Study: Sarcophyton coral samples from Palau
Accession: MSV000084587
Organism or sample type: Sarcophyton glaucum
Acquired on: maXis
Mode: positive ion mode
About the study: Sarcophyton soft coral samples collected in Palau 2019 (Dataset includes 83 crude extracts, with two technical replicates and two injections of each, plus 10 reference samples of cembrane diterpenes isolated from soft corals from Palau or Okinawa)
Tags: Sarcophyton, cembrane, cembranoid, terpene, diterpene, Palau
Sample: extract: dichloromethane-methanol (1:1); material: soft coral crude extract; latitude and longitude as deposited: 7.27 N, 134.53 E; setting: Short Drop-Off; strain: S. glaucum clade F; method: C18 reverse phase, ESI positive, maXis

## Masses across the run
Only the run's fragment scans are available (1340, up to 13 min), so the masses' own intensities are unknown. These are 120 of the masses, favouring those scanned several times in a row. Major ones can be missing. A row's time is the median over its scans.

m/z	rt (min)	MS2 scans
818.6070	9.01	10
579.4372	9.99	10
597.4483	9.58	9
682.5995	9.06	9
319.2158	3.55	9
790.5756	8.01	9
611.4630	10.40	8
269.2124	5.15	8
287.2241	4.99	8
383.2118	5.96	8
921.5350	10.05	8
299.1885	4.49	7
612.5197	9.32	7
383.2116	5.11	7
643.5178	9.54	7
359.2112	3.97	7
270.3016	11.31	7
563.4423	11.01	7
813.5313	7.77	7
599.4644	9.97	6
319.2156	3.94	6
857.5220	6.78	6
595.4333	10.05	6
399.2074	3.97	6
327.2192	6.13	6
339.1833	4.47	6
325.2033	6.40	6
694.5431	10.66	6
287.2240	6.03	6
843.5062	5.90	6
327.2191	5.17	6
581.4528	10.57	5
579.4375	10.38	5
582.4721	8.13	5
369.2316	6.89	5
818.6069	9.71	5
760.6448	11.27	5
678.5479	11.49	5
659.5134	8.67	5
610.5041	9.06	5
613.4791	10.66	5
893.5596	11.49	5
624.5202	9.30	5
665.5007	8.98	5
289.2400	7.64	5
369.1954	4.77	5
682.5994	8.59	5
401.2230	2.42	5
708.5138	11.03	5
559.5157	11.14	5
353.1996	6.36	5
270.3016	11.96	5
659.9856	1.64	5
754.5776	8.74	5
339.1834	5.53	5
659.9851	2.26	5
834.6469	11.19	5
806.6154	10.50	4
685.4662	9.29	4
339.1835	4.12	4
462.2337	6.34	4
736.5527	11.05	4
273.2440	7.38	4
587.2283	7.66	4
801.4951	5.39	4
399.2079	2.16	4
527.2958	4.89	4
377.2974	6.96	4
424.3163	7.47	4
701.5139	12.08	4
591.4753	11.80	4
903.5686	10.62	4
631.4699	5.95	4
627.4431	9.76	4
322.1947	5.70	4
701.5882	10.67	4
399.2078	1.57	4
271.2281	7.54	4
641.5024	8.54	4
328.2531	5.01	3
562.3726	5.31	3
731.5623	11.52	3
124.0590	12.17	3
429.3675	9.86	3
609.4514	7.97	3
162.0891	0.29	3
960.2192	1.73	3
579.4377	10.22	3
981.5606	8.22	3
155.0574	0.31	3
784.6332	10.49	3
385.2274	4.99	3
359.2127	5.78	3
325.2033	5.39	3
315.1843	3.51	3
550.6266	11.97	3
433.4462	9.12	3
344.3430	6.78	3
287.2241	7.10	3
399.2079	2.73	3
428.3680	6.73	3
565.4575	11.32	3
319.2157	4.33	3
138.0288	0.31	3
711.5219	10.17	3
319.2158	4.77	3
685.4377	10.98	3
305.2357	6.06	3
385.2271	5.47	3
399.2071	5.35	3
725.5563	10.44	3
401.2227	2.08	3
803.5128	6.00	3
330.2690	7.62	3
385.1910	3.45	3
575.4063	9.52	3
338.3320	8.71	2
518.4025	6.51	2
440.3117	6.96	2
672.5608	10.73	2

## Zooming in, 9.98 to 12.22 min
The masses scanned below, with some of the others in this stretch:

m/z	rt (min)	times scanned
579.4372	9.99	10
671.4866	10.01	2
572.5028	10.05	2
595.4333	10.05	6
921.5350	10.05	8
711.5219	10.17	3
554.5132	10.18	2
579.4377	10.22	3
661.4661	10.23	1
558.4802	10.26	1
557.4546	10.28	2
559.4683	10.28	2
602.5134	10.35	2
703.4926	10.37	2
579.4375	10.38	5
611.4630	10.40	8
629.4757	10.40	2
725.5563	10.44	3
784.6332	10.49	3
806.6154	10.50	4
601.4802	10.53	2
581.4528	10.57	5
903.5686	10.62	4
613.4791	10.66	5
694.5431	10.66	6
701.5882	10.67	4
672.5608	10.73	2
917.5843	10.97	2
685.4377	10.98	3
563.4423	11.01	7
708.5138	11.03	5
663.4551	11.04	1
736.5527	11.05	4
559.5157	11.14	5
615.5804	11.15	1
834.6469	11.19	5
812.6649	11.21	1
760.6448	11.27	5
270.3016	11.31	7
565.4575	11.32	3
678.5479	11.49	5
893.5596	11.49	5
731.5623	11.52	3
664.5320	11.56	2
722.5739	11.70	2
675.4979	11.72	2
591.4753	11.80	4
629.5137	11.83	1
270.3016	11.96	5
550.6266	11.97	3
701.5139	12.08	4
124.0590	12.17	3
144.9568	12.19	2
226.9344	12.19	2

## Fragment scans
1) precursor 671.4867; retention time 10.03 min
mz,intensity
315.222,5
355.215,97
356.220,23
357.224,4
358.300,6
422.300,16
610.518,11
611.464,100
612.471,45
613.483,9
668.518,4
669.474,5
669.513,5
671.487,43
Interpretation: Ion C39H68NaO7+, likely [M+Na]+ of C39H68O7; structure open. Confidence 0.92.
Peak assignments: 671.487 = C39H68NaO7+ (precursor); 613.483 = C39H65O5+; 612.471 = C37H65NaO5+•; 611.464 = C37H64NaO5+ loss of C2H4O2
Structure candidates for C39H68O7 [M+Na]+, most likely first: Uvaricin, CCCCCCCCCCC(OC(C)=O)C1CCC(C2CCC(C(O)CCCCCCCCCCCCC3=CC(C)OC3=O)O2)O1: 42%; CCCCCCCCCCC(O)C1CCC(C2CCC(C(CCCCCCCCCCCCC3=CC(C)OC3=O)OC(C)=O)O2)O1: 9%; other: 49%

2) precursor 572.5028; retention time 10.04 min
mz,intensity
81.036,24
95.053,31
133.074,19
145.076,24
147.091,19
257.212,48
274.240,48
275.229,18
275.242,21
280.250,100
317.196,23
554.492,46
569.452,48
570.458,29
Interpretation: Mass differences fit H2O to 554.492. Fragments with one fitting formula: 147.091 C9H11N2+, 145.076 C9H9N2+.

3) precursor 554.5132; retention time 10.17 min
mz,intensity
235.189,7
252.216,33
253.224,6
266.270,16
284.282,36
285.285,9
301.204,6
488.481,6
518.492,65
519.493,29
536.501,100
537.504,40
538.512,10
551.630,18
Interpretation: Mass differences fit H2O to 536.501, 2 H2O to 518.492.

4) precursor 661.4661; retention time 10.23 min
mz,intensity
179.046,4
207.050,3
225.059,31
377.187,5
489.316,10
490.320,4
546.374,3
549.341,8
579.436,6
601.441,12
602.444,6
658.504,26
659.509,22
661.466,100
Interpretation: Tentative composition C37H66NaO8+.

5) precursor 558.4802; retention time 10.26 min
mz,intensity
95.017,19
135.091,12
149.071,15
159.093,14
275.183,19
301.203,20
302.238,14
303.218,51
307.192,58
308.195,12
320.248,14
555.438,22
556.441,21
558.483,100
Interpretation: Fragments with one fitting formula: 135.091 C8H11N2+.

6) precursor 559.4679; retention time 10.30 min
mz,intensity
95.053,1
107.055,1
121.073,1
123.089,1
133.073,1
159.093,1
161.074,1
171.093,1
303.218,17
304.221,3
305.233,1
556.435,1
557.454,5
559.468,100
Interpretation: Tentative formulas, best first: C31H63N2O6+ 0.09.

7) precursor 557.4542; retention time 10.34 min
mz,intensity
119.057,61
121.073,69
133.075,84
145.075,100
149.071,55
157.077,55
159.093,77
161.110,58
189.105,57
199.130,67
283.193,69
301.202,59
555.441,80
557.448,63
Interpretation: Fragments with one fitting formula: 157.077 C10H9N2+, 145.075 C9H9N2+.

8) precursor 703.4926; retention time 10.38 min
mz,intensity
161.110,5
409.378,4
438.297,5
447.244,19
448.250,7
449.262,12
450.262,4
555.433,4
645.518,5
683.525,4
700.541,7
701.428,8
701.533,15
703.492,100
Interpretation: Unknown.

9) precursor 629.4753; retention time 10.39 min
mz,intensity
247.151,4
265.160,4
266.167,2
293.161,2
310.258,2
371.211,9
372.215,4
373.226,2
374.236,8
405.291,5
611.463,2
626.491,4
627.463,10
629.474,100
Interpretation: Mass differences fit H2O to 611.463.

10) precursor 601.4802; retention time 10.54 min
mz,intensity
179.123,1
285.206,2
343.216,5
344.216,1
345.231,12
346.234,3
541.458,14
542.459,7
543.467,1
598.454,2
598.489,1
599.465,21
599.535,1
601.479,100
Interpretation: Mass differences fit C2H4O2 to 541.458. Tentative formulas, best first: C33H65N2O7+ 0.76. If right, neutral C33H64N2O7, [M+H]+. Under C33H65N2O7+: fragment formulas: 541.458 C31H61N2O5+, 285.206 C16H29O4+.

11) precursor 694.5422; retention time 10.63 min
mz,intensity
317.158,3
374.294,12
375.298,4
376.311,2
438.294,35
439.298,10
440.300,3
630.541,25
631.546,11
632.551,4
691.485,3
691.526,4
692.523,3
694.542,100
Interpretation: Likely inorganic or metal-containing ion. A better scan would help confirm this. Confidence 0.58.

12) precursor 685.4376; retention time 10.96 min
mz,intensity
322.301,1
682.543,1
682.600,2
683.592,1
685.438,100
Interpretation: Composition C42H63NaO4P+; not identified further. This ion alone may not settle the call.

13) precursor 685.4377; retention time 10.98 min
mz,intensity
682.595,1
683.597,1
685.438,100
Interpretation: Composition C42H63NaO4P+; not identified further. This ion alone may not settle the call.

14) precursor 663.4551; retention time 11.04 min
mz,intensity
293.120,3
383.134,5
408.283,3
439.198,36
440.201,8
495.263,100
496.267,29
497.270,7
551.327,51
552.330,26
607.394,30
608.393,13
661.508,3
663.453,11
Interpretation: C42H63O4P, seen as [M+H]+. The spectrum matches Tris(2,4-di-tert-butylphenyl)phosphate, CC(C)(C)c1ccc(OP(=O)(Oc2ccc(C(C)(C)C)cc2C(C)(C)C)Oc2ccc(C(C)(C)C)cc2C(C)(C)C)c(C(C)(C)C)c1 (MSI level 2). No standard was run, so an isomer is possible. (Organic acids and derivatives / Organic phosphoric acids and derivatives).
Peak assignments: 663.453 = C42H64O4P+ (precursor); 551.327 = C34H48O4P+

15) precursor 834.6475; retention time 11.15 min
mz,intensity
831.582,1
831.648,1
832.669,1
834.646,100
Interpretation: Tentative composition C47H89NNaO9+. This ion alone may not settle the call.

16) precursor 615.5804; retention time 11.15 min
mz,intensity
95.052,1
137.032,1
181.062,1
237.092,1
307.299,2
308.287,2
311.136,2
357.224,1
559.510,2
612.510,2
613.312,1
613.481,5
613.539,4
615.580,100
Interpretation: Likely inorganic or metal-containing ion. A better scan would help confirm this. Confidence 0.78.

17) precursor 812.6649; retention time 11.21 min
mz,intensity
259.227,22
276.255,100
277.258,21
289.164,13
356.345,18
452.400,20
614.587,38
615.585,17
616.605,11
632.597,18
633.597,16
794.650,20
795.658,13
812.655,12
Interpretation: Tentative composition C47H90NO9+. Confidence 0.75.
Peak assignments: 812.655 = C47H90NO9+ (precursor); 795.658 = C47H89NO8+•; 794.650 = C47H88NO8+ loss of H2O; 633.597 = C45H77O+; 632.597 = C41H78NO3+; 616.605 = C41H78NO2+; 615.585 = C45H75+; 614.587 = C41H76NO2+; 356.345 = C26H44+•; 289.164 = C14H25O6+; 259.227 = C15H31O3+

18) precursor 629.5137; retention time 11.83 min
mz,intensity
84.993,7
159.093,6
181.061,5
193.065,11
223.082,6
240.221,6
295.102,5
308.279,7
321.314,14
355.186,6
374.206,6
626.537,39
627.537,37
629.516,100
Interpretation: Likely inorganic or metal-containing ion. A better scan would help confirm this. Confidence 0.78.

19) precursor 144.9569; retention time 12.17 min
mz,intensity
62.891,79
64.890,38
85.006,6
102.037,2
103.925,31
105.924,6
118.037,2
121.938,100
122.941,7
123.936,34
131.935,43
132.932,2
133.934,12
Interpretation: Likely inorganic or metal-containing ion. Confidence 0.80.

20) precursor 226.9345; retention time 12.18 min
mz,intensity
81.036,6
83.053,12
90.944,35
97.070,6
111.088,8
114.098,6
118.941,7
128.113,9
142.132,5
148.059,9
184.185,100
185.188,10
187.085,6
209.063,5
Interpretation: Likely inorganic or metal-containing ion. A better scan would help confirm this. Confidence 0.75.

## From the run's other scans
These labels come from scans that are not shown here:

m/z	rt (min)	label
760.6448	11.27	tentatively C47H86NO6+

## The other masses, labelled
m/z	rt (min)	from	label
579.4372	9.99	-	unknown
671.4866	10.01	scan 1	probably C39H68O7 [M+Na]+
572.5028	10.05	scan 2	unknown
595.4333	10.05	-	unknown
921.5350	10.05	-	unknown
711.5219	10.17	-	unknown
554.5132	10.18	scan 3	unknown
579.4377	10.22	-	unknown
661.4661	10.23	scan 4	tentatively C37H66NaO8+
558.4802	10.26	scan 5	unknown
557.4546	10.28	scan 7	unknown
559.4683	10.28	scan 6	unknown
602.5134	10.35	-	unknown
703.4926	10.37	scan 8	unknown
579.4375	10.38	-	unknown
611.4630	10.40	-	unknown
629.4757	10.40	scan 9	unknown
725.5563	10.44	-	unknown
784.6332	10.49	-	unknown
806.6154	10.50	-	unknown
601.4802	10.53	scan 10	unknown
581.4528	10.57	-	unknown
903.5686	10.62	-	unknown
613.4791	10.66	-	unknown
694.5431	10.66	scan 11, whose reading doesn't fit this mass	unknown
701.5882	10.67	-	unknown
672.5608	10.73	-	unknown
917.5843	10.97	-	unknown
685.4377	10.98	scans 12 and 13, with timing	probably [M+Na]+ of the molecule that gives 663.4551 (putatively Tris(2,4-di-tert-butylphenyl)phosphate), usually a lab contaminant
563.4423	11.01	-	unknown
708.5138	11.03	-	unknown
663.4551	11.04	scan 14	putatively Tris(2,4-di-tert-butylphenyl)phosphate, C42H63O4P [M+H]+, usually a lab contaminant
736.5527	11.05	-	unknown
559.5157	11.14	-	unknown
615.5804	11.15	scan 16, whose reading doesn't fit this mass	unknown
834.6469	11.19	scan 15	tentatively C47H89NNaO9+
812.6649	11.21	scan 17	tentatively C47H90NO9+
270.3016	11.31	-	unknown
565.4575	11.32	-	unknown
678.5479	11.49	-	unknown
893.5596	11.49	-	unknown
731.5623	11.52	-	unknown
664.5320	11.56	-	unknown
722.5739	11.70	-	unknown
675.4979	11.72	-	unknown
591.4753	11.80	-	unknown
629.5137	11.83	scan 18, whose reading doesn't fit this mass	unknown
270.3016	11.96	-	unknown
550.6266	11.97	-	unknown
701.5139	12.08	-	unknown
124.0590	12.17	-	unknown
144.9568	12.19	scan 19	probably an inorganic or metal-containing ion
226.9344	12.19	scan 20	probably an inorganic or metal-containing ion

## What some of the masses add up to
- At 11.04 min, 2 masses probably come from one molecule, putatively Tris(2,4-di-tert-butylphenyl)phosphate (C42H63O4P), usually a lab contaminant: 663.4551 [M+H]+ and 685.4377 [M+Na]+.